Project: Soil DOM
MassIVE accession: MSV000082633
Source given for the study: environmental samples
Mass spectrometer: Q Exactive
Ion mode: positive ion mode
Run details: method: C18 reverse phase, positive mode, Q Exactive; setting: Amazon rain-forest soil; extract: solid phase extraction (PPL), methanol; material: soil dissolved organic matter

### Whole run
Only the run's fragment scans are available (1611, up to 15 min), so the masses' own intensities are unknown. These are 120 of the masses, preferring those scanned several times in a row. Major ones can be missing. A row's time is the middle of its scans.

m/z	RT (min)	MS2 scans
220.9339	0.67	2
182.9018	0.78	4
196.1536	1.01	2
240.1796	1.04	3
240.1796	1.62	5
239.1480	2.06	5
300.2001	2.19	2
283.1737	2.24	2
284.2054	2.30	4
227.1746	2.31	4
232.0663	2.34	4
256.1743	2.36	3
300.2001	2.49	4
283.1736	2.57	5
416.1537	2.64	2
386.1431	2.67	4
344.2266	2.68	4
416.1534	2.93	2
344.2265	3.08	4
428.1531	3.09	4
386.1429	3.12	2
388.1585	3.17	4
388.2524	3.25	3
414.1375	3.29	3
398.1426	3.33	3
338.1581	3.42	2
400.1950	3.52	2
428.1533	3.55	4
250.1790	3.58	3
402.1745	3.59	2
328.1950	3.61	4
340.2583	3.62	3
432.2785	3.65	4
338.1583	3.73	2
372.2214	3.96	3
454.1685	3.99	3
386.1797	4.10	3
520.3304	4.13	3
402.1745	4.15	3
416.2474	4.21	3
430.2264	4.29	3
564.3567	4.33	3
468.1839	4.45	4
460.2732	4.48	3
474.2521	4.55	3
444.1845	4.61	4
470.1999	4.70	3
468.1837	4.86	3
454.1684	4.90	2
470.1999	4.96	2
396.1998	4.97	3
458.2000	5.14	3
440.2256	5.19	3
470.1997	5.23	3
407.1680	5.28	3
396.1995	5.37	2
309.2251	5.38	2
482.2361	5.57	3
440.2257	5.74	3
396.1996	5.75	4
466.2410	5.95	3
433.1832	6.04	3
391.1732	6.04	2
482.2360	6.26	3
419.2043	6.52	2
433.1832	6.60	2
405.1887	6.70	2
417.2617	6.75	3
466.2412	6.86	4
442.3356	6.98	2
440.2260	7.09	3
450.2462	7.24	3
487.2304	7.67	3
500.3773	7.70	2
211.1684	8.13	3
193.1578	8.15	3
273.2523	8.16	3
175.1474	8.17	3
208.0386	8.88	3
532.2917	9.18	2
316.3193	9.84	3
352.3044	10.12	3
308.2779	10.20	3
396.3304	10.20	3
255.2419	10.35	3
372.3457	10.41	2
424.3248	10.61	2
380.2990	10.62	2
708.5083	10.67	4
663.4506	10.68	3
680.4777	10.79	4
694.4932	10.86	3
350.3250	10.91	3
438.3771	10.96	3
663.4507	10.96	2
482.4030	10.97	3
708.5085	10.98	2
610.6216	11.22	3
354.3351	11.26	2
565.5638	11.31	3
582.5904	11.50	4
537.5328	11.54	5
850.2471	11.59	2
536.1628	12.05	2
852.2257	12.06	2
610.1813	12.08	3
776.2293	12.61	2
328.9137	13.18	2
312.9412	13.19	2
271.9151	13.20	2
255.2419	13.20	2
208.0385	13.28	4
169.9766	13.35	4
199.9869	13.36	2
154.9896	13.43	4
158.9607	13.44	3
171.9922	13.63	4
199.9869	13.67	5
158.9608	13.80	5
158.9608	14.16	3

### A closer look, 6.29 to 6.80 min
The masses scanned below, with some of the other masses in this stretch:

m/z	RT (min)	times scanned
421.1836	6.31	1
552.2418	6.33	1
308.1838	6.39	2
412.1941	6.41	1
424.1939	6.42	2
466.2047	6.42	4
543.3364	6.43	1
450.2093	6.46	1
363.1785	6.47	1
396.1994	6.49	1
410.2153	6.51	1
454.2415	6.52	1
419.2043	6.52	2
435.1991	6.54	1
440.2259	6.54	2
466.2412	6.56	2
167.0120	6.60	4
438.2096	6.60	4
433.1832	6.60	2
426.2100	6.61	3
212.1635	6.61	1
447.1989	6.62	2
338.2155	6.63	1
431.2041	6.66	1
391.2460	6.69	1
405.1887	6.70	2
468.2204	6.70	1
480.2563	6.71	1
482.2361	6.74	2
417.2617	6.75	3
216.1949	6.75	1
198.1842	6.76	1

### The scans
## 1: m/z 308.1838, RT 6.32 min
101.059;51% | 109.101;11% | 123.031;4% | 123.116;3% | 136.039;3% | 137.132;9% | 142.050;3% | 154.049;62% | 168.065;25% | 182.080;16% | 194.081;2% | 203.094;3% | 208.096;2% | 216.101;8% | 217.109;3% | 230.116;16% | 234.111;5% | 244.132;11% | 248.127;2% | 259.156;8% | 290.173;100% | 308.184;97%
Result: Likely formula C17H25NO4 ([M+H]+, ion C17H26NO4+).
Annotated peaks:
  m/z 101.059 C5H9O2+
  m/z 109.101 C8H13+
  m/z 137.132 C10H17+
  m/z 154.049 C7H8NO3+
  m/z 168.065 C8H10NO3+
  m/z 182.080 C9H12NO3+
  m/z 230.116 C14H16NO2+
  m/z 234.111 C13H16NO3+ loss of C4H10O
  m/z 244.132 C15H18NO2+
  m/z 290.173 C17H24NO3+ loss of H2O
  m/z 308.184 precursor

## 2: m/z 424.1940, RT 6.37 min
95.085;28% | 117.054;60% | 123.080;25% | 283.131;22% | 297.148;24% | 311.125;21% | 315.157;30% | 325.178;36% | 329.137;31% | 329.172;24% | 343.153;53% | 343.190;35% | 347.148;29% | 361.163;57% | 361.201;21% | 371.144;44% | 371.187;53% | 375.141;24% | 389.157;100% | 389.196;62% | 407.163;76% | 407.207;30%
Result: Likely formula C21H26O8 ([M+NH4]+, ion C21H30NO8+).
Annotated peaks:
  m/z 95.085 C7H11+
  m/z 117.054 C5H9O3+
  m/z 123.080 C8H11O+
  m/z 283.131 C18H19O3+
  m/z 297.148 C19H21O3+
  m/z 315.157 C19H23O4+
  m/z 329.137 C19H21O5+
  m/z 329.172 C20H25O4+ loss of CH5NO4
  m/z 343.153 C20H23O5+
  m/z 347.148 C19H23O6+ loss of C2H7NO2
  m/z 361.163 C20H25O6+ loss of CH5NO2
  m/z 375.141 C20H23O7+
  m/z 389.157 C21H25O7+ loss of H2O + NH3

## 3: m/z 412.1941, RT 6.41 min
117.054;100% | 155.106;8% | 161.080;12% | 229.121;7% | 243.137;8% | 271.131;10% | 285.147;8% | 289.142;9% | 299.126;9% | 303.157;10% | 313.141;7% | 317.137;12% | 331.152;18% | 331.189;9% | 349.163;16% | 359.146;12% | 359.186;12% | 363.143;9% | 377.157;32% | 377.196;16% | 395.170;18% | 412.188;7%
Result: Likely formula C20H26O8 ([M+NH4]+, ion C20H30NO8+).
Annotated peaks:
  m/z 117.054 C5H9O3+
  m/z 155.106 C9H15O2+
  m/z 161.080 C7H13O4+
  m/z 229.121 C15H17O2+
  m/z 243.137 C16H19O2+
  m/z 271.131 C17H19O3+
  m/z 285.147 C18H21O3+
  m/z 289.142 C17H21O4+
  m/z 299.126 C18H19O4+
  m/z 313.141 C19H21O4+
  m/z 317.137 C18H21O5+
  m/z 331.152 C19H23O5+
  m/z 349.163 C19H25O6+ loss of CH5NO2
  m/z 363.143 C19H23O7+
  m/z 377.157 C20H25O7+ loss of H2O + NH3
  m/z 395.170 C20H27O8+ loss of NH3

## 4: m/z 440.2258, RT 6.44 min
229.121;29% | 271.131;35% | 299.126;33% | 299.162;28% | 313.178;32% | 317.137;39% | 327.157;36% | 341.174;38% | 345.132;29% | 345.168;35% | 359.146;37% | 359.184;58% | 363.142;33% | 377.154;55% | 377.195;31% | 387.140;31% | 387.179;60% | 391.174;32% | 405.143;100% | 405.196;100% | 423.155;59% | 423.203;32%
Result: Likely formula C22H30O8 ([M+NH4]+, ion C22H34NO8+).
Annotated peaks:
  m/z 229.121 C15H17O2+
  m/z 299.162 C19H23O3+
  m/z 313.178 C20H25O3+
  m/z 327.157 C20H23O4+
  m/z 341.174 C21H25O4+
  m/z 345.132 C19H21O6+
  m/z 345.168 C20H25O5+
  m/z 359.146 C20H23O6+
  m/z 359.184 C21H27O5+
  m/z 363.142 C19H23O7+
  m/z 377.195 C21H29O6+ loss of CH5NO2
  m/z 387.179 C22H27O6+ loss of 2 H2O + NH3
  m/z 391.174 C21H27O7+

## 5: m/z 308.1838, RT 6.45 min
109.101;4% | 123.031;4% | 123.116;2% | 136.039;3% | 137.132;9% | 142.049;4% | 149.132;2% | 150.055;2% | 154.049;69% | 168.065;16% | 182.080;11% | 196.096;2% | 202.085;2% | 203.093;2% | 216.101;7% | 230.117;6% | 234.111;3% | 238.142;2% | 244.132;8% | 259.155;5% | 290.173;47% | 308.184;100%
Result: Likely formula C17H25NO4 ([M+H]+, ion C17H26NO4+).
Annotated peaks:
  m/z 109.101 C8H13+
  m/z 136.039 C7H6NO2+
  m/z 137.132 C10H17+
  m/z 142.049 C6H8NO3+
  m/z 154.049 C7H8NO3+
  m/z 168.065 C8H10NO3+
  m/z 182.080 C9H12NO3+
  m/z 230.117 C14H16NO2+
  m/z 234.111 C13H16NO3+ loss of C4H10O
  m/z 244.132 C15H18NO2+
  m/z 290.173 C17H24NO3+ loss of H2O
  m/z 308.184 precursor

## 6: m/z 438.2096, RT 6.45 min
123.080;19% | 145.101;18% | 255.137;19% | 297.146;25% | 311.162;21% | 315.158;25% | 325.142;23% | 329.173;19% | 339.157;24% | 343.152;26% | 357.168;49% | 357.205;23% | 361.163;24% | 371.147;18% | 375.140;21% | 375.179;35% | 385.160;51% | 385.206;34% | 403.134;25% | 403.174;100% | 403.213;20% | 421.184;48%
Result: Likely formula C22H28O8 ([M+NH4]+, ion C22H32NO8+).
Annotated peaks:
  m/z 123.080 C8H11O+
  m/z 145.101 C11H13+
  m/z 255.137 C17H19O2+
  m/z 297.146 C19H21O3+
  m/z 311.162 C20H23O3+
  m/z 315.158 C19H23O4+
  m/z 325.142 C20H21O4+
  m/z 329.173 C20H25O4+
  m/z 339.157 C21H23O4+
  m/z 343.152 C20H23O5+
  m/z 357.168 C21H25O5+
  m/z 361.163 C20H25O6+ loss of C2H7NO2
  m/z 371.147 C21H23O6+
  m/z 375.179 C21H27O6+ loss of CH5NO2
  m/z 403.174 C22H27O7+ loss of H2O + NH3
  m/z 421.184 C22H29O8+ loss of NH3

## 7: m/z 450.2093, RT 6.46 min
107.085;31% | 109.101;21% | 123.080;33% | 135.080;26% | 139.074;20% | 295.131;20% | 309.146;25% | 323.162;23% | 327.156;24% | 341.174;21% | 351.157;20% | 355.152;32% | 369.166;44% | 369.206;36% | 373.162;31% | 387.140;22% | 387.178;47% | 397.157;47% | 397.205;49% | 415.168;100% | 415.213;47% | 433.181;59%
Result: Ion formula probably C23H32NO8+.
Annotated peaks:
  m/z 107.085 C8H11+
  m/z 109.101 C8H13+
  m/z 123.080 C8H11O+
  m/z 135.080 C9H11O+
  m/z 139.074 C8H11O2+
  m/z 309.146 C20H21O3+
  m/z 323.162 C21H23O3+
  m/z 341.174 C21H25O4+
  m/z 351.157 C22H23O4+
  m/z 355.152 C21H23O5+
  m/z 373.162 C21H25O6+ loss of C2H7NO2
  m/z 387.178 C22H27O6+ loss of CH5NO2
Structure candidates for C23H28O8 [M+NH4]+, most likely first:
  CC1(C)OC(=O)C=CC2(C)C1CC(=O)C1(C)C2CCC2(C)C(C(=O)O)OC(=O)C3OC321, p=0.22
  not listed, p=0.78

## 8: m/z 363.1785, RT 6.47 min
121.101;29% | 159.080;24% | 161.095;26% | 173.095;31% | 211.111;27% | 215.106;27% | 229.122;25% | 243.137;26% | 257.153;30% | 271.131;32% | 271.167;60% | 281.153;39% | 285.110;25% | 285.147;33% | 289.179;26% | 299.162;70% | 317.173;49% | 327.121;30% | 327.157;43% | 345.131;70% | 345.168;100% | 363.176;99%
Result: Mass differences fit H2O to 345.168, 2 H2O to 327.157, CH2O2 to 317.173, CH2O2 + H2O to 299.162. Low-mass fragments fit 121.101 C9H13+. No formula scored well. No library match.

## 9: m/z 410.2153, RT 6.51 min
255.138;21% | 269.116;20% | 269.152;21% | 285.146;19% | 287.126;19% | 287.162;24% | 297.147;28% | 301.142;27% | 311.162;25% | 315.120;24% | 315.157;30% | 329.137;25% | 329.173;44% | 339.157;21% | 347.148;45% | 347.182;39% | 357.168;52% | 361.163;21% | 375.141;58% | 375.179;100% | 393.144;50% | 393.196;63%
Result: Likely formula C21H28O7 ([M+NH4]+, ion C21H32NO7+).
Annotated peaks:
  m/z 269.152 C18H21O2+
  m/z 285.146 C18H21O3+
  m/z 287.162 C18H23O3+
  m/z 297.147 C19H21O3+
  m/z 301.142 C18H21O4+
  m/z 311.162 C20H23O3+
  m/z 315.157 C19H23O4+
  m/z 329.137 C19H21O5+
  m/z 329.173 C20H25O4+
  m/z 339.157 C21H23O4+
  m/z 347.148 C19H23O6+
  m/z 357.168 C21H25O5+ loss of 2 H2O + NH3
  m/z 361.163 C20H25O6+
  m/z 375.179 C21H27O6+ loss of H2O + NH3

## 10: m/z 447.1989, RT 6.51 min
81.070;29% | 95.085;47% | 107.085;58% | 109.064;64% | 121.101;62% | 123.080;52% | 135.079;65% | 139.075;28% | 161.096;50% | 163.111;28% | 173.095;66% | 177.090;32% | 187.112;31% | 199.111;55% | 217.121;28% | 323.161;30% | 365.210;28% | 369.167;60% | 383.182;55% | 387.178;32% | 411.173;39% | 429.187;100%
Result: Mass differences fit C2H4O2 to 387.178, CH2O2 + H2O to 383.182. Low-mass fragments fit 163.111 C11H15O+, 123.080 C8H11O+, 121.101 C9H13+, 109.064 C7H9O+, 107.085 C8H11+, 95.085 C7H11+, 81.070 C6H9+. No formula scored well. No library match.

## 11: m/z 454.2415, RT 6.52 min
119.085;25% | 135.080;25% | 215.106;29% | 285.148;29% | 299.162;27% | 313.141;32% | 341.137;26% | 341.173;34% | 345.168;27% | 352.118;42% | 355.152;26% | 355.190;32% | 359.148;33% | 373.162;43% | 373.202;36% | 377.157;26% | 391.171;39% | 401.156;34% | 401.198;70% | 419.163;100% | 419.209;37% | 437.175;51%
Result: Likely formula C23H32O8 ([M+NH4]+, ion C23H36NO8+).
Annotated peaks:
  m/z 119.085 C9H11+
  m/z 135.080 C9H11O+
  m/z 215.106 C14H15O2+
  m/z 341.137 C20H21O5+
  m/z 341.173 C21H25O4+
  m/z 345.168 C20H25O5+
  m/z 355.152 C21H23O5+
  m/z 355.190 C22H27O4+
  m/z 359.148 C20H23O6+
  m/z 373.162 C21H25O6+
  m/z 377.157 C20H25O7+

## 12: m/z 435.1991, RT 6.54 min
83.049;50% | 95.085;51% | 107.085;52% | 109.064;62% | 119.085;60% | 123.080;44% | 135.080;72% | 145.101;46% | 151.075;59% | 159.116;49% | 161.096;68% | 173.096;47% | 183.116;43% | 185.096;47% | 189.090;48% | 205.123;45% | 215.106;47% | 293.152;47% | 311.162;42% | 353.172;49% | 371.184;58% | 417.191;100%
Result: Mass differences fit CH2O2 + H2O to 371.184. Low-mass fragments fit 159.116 C12H15+, 145.101 C11H13+, 135.080 C9H11O+, 123.080 C8H11O+, 119.085 C9H11+, 109.064 C7H9O+, 107.085 C8H11+, 95.085 C7H11+, 83.049 C5H7O+. No formula scored well. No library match.

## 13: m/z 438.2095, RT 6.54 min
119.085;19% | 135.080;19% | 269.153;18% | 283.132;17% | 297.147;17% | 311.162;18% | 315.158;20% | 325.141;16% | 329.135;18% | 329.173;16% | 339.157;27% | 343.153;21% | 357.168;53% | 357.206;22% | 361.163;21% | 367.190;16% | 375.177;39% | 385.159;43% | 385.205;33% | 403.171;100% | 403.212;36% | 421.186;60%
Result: Likely formula C22H28O8 ([M+NH4]+, ion C22H32NO8+).
Annotated peaks:
  m/z 119.085 C9H11+
  m/z 135.080 C9H11O+
  m/z 269.153 C18H21O2+
  m/z 297.147 C19H21O3+
  m/z 311.162 C20H23O3+
  m/z 315.158 C19H23O4+
  m/z 325.141 C20H21O4+
  m/z 329.173 C20H25O4+
  m/z 339.157 C21H23O4+
  m/z 343.153 C20H23O5+
  m/z 357.168 C21H25O5+
  m/z 361.163 C20H25O6+ loss of C2H7NO2

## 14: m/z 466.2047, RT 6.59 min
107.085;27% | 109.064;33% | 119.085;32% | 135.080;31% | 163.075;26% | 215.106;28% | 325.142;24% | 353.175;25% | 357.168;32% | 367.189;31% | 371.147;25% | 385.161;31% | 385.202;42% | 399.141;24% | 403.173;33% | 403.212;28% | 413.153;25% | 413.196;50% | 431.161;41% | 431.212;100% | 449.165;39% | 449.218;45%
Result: Likely formula C23H28O9 ([M+NH4]+, ion C23H32NO9+). A better scan would help confirm this.
Annotated peaks:
  m/z 107.085 C8H11+
  m/z 109.064 C7H9O+
  m/z 119.085 C9H11+
  m/z 135.080 C9H11O+
  m/z 163.075 C10H11O2+
  m/z 215.106 C14H15O2+
  m/z 325.142 C20H21O4+
  m/z 353.175 C22H25O4+
  m/z 357.168 C21H25O5+
  m/z 371.147 C21H23O6+
  m/z 399.141 C22H23O7+
  m/z 403.173 C22H27O7+ loss of CH5NO2

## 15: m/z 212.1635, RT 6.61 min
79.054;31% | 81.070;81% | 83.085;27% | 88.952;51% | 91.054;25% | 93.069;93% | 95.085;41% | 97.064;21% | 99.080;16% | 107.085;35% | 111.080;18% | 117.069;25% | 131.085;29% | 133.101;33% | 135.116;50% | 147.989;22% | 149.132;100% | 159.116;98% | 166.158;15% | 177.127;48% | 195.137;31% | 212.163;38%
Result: The ion is C12H22NO2+.
Annotated peaks:
  m/z 79.054 C6H7+
  m/z 81.070 C6H9+
  m/z 83.085 C6H11+
  m/z 91.054 C7H7+
  m/z 93.069 C7H9+
  m/z 95.085 C7H11+
  m/z 97.064 C6H9O+
  m/z 99.080 C6H11O+
  m/z 107.085 C8H11+
  m/z 111.080 C7H11O+
  m/z 117.069 C9H9+
  m/z 131.085 C10H11+
  m/z 133.101 C10H13+
  m/z 135.116 C10H15+ loss of C2H7NO2
  m/z 149.132 C11H17+ loss of CH5NO2
  m/z 159.116 C12H15+ loss of 2 H2O + NH3
  m/z 166.158 C11H20N+ loss of CH2O2
  m/z 177.127 C12H17O+ loss of H2O + NH3
  m/z 195.137 C12H19O2+ loss of NH3
  m/z 212.163 precursor

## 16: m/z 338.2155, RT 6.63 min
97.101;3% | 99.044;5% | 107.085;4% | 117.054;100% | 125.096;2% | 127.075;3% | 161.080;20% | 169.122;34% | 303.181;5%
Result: Likely formula C15H28O7 ([M+NH4]+, ion C15H32NO7+).
Annotated peaks:
  m/z 99.044 C5H7O2+
  m/z 117.054 C5H9O3+
  m/z 161.080 C7H13O4+
  m/z 169.122 C10H17O2+

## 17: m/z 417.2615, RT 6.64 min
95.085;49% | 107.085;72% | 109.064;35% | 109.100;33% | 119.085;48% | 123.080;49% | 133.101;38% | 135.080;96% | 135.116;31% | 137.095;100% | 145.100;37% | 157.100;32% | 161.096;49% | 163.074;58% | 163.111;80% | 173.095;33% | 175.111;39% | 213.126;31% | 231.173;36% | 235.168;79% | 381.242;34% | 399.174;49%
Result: The ion is C25H37O5+.
Annotated peaks:
  m/z 95.085 C7H11+
  m/z 107.085 C8H11+
  m/z 109.064 C7H9O+
  m/z 109.100 C8H13+
  m/z 119.085 C9H11+
  m/z 123.080 C8H11O+
  m/z 133.101 C10H13+
  m/z 135.080 C9H11O+
  m/z 135.116 C10H15+
  m/z 137.095 C9H13O+
  m/z 145.100 C11H13+
  m/z 157.100 C12H13+
  m/z 161.096 C11H13O+
  m/z 163.074 C10H11O2+
  m/z 163.111 C11H15O+
  m/z 173.095 C12H13O+
  m/z 175.111 C12H15O+
  m/z 213.126 C15H17O+
  m/z 231.173 C16H23O+
  m/z 235.168 C15H23O2+
  m/z 381.242 C25H33O3+ loss of 2 H2O

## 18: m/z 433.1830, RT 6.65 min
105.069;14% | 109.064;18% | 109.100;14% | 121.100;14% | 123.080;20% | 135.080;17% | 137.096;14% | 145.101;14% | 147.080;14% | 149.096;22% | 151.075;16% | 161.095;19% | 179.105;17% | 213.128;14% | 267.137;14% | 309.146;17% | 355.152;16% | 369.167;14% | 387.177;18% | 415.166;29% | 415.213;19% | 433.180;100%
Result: Mass differences fit CH2O2 to 387.177, CH2O2 + H2O to 369.167. Low-mass fragments fit 149.096 C10H13O+, 145.101 C11H13+, 137.096 C9H13O+, 135.080 C9H11O+, 123.080 C8H11O+, 121.100 C9H13+, 109.100 C8H13+, 109.064 C7H9O+, 105.069 C8H9+. No formula scored well. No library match.

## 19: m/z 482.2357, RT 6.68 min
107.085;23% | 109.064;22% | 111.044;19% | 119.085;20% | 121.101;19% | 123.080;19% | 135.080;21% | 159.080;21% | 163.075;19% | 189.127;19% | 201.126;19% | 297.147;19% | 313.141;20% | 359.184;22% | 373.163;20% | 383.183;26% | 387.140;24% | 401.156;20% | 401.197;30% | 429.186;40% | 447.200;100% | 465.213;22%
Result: Likely formula C24H32O9 ([M+NH4]+, ion C24H36NO9+). A better scan would help confirm this.
Annotated peaks:
  m/z 107.085 C8H11+
  m/z 109.064 C7H9O+
  m/z 111.044 C6H7O2+
  m/z 119.085 C9H11+
  m/z 121.101 C9H13+
  m/z 123.080 C8H11O+
  m/z 135.080 C9H11O+
  m/z 159.080 C11H11O+
  m/z 163.075 C10H11O2+
  m/z 189.127 C13H17O+
  m/z 359.184 C21H27O5+
  m/z 373.163 C21H25O6+
  m/z 383.183 C23H27O5+
  m/z 447.200 C24H31O8+ loss of H2O + NH3

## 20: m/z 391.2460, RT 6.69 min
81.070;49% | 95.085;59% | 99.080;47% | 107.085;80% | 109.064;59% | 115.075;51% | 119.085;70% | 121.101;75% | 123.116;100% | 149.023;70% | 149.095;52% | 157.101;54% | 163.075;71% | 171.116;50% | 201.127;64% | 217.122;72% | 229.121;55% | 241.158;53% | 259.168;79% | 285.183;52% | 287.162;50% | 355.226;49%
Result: The ion is C23H35O5+.
Annotated peaks:
  m/z 81.070 C6H9+
  m/z 95.085 C7H11+
  m/z 99.080 C6H11O+
  m/z 107.085 C8H11+
  m/z 109.064 C7H9O+
  m/z 115.075 C6H11O2+
  m/z 119.085 C9H11+
  m/z 121.101 C9H13+
  m/z 123.116 C9H15+
  m/z 149.023 C8H5O3+
  m/z 149.095 C10H13O+
  m/z 157.101 C12H13+
  m/z 163.075 C10H11O2+
  m/z 171.116 C13H15+
  m/z 201.127 C14H17O+
  m/z 217.122 C14H17O2+
  m/z 229.121 C15H17O2+
  m/z 241.158 C17H21O+
  m/z 259.168 C17H23O2+
  m/z 285.183 C19H25O2+
  m/z 287.162 C18H23O3+
  m/z 355.226 C23H31O3+ loss of 2 H2O

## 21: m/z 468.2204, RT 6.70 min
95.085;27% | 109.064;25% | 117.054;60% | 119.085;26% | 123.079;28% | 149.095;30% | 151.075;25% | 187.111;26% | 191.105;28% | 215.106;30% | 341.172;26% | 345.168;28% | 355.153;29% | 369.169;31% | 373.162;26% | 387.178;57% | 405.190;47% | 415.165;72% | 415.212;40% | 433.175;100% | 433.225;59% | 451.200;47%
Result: Likely formula C23H30O9 ([M+NH4]+, ion C23H34NO9+).
Annotated peaks:
  m/z 95.085 C7H11+
  m/z 109.064 C7H9O+
  m/z 117.054 C5H9O3+
  m/z 119.085 C9H11+
  m/z 123.079 C8H11O+
  m/z 149.095 C10H13O+
  m/z 151.075 C9H11O2+
  m/z 187.111 C13H15O+
  m/z 191.105 C12H15O2+
  m/z 215.106 C14H15O2+
  m/z 341.172 C21H25O4+
  m/z 345.168 C20H25O5+
  m/z 355.153 C21H23O5+
  m/z 369.169 C22H25O5+
  m/z 373.162 C21H25O6+
  m/z 387.178 C22H27O6+
  m/z 405.190 C22H29O7+ loss of CH5NO2

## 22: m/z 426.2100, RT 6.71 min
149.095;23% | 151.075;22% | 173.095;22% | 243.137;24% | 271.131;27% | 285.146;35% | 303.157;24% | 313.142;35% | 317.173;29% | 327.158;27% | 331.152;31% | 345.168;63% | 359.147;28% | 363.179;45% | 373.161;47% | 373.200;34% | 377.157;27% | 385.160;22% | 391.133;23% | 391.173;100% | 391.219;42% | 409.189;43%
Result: Likely formula C21H28O8 ([M+NH4]+, ion C21H32NO8+).
Annotated peaks:
  m/z 149.095 C10H13O+
  m/z 151.075 C9H11O2+
  m/z 173.095 C12H13O+
  m/z 243.137 C16H19O2+
  m/z 285.146 C18H21O3+
  m/z 303.157 C18H23O4+
  m/z 313.142 C19H21O4+
  m/z 317.173 C19H25O4+
  m/z 327.158 C20H23O4+
  m/z 331.152 C19H23O5+
  m/z 345.168 C20H25O5+
  m/z 359.147 C20H23O6+
  m/z 363.179 C20H27O6+ loss of CH5NO2
  m/z 377.157 C20H25O7+
  m/z 391.173 C21H27O7+ loss of H2O + NH3

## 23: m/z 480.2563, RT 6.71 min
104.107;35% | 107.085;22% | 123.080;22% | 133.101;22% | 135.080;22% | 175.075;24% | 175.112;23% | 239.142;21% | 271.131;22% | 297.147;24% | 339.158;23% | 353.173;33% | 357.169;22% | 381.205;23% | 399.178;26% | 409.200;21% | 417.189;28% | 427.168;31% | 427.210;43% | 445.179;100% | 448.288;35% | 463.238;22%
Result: The ion is C25H38NO8+. A better scan would help confirm this.
Annotated peaks:
  m/z 107.085 C8H11+
  m/z 123.080 C8H11O+
  m/z 133.101 C10H13+
  m/z 135.080 C9H11O+
  m/z 175.075 C11H11O2+
  m/z 175.112 C12H15O+
  m/z 239.142 C17H19O+
  m/z 271.131 C17H19O3+
  m/z 353.173 C22H25O4+
  m/z 381.205 C24H29O4+
  m/z 399.178 C23H27O6+
  m/z 409.200 C25H29O5+
  m/z 417.189 C23H29O7+
  m/z 427.210 C25H31O6+ loss of 2 H2O + NH3

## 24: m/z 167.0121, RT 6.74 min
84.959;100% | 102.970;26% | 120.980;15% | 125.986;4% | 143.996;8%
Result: Reads as inorganic or metal-containing ion.

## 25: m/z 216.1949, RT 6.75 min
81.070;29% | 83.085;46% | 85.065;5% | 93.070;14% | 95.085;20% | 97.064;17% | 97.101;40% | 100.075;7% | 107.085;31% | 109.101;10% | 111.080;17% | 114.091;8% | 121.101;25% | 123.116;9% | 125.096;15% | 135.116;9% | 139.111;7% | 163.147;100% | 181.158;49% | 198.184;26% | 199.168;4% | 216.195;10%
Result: The ion is C12H26NO2+.
Annotated peaks:
  m/z 81.070 C6H9+
  m/z 83.085 C6H11+
  m/z 85.065 C5H9O+
  m/z 93.070 C7H9+
  m/z 95.085 C7H11+
  m/z 97.064 C6H9O+
  m/z 97.101 C7H13+
  m/z 100.075 C5H10NO+
  m/z 107.085 C8H11+
  m/z 109.101 C8H13+
  m/z 111.080 C7H11O+
  m/z 114.091 C6H12NO+
  m/z 121.101 C9H13+
  m/z 123.116 C9H15+
  m/z 135.116 C10H15+
  m/z 139.111 C9H15O+
  m/z 163.147 C12H19+ loss of 2 H2O + NH3
  m/z 181.158 C12H21O+ loss of H2O + NH3
  m/z 198.184 C12H24NO+ loss of H2O
  m/z 199.168 C12H23O2+ loss of NH3
  m/z 216.195 precursor

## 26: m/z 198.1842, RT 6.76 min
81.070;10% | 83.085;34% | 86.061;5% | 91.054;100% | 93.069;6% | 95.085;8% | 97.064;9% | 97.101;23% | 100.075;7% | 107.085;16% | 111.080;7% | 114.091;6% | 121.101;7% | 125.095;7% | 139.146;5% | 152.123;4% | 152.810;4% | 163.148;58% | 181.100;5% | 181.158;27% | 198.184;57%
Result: The ion is C12H24NO+.
Annotated peaks:
  m/z 81.070 C6H9+
  m/z 83.085 C6H11+
  m/z 86.061 C4H8NO+
  m/z 91.054 C7H7+
  m/z 93.069 C7H9+
  m/z 95.085 C7H11+
  m/z 97.064 C6H9O+
  m/z 97.101 C7H13+
  m/z 100.075 C5H10NO+ loss of C7H14
  m/z 107.085 C8H11+
  m/z 111.080 C7H11O+ loss of C5H13N
  m/z 114.091 C6H12NO+ loss of C6H12
  m/z 121.101 C9H13+
  m/z 125.095 C8H13O+ loss of C4H11N
  m/z 163.148 C12H19+ loss of H2O + NH3
  m/z 181.158 C12H21O+ loss of NH3
  m/z 198.184 precursor

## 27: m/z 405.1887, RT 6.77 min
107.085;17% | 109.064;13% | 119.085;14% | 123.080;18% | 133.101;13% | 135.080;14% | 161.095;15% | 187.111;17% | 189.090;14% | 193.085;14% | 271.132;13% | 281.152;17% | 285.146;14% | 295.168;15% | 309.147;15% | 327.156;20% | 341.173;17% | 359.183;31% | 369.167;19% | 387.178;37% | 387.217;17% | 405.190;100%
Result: The ion is C22H29O7+.
Annotated peaks:
  m/z 107.085 C8H11+
  m/z 109.064 C7H9O+
  m/z 119.085 C9H11+
  m/z 123.080 C8H11O+
  m/z 133.101 C10H13+
  m/z 135.080 C9H11O+
  m/z 161.095 C11H13O+
  m/z 187.111 C13H15O+
  m/z 189.090 C12H13O2+
  m/z 193.085 C11H13O3+
  m/z 271.132 C17H19O3+
  m/z 281.152 C19H21O2+
  m/z 285.146 C18H21O3+
  m/z 295.168 C20H23O2+
  m/z 309.147 C20H21O3+
  m/z 341.173 C21H25O4+ loss of CH2O2 + H2O
  m/z 359.183 C21H27O5+ loss of CH2O2
  m/z 369.167 C22H25O5+ loss of 2 H2O
  m/z 387.178 C22H27O6+ loss of H2O
  m/z 405.190 precursor

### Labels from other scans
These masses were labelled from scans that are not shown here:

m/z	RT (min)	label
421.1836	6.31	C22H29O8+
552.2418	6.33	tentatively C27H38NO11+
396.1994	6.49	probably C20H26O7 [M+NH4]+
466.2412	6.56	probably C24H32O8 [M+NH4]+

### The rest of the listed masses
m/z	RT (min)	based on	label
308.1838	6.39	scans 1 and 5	probably C17H25NO4 [M+H]+
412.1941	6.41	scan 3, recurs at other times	probably C20H26O8 [M+NH4]+ (perhaps background, or a peak's tail)
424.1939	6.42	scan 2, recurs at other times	probably C21H26O8 [M+NH4]+ (perhaps background, or a peak's tail)
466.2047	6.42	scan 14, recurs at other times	probably C23H28O9 [M+NH4]+ (perhaps background, or a peak's tail)
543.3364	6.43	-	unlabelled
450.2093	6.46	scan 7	tentatively C23H32NO8+
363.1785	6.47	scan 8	unlabelled
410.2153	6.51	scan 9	probably C21H28O7 [M+NH4]+
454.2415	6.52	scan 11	probably C23H32O8 [M+NH4]+
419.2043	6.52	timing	probably [M+H-H2O]+ of the molecule that gives 454.2415 (C23H32O8)
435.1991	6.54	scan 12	unlabelled
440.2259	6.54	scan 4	probably C22H30O8 [M+NH4]+
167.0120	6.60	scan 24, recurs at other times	probably an inorganic or metal-containing ion (perhaps background, or a peak's tail)
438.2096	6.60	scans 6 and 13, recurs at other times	probably C22H28O8 [M+NH4]+ (perhaps background, or a peak's tail)
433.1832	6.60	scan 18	unlabelled
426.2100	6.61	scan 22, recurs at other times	probably C21H28O8 [M+NH4]+ (perhaps background, or a peak's tail)
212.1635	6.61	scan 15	C12H22NO2+
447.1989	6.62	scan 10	unlabelled
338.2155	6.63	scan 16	probably C15H28O7 [M+NH4]+
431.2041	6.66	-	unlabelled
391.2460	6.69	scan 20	C23H35O5+
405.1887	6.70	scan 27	C22H29O7+
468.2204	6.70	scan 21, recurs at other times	probably C23H30O9 [M+NH4]+ (perhaps background, or a peak's tail)
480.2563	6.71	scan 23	probably C25H38NO8+
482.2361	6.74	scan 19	probably C24H32O9 [M+NH4]+
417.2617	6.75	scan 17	C25H37O5+
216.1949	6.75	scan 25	C12H26NO2+
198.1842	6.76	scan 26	C12H24NO+

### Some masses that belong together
- At 6.52 min, 2 masses probably come from one molecule, C23H32O8: 454.2415 [M+NH4]+ and 419.2043 [M+H-H2O]+.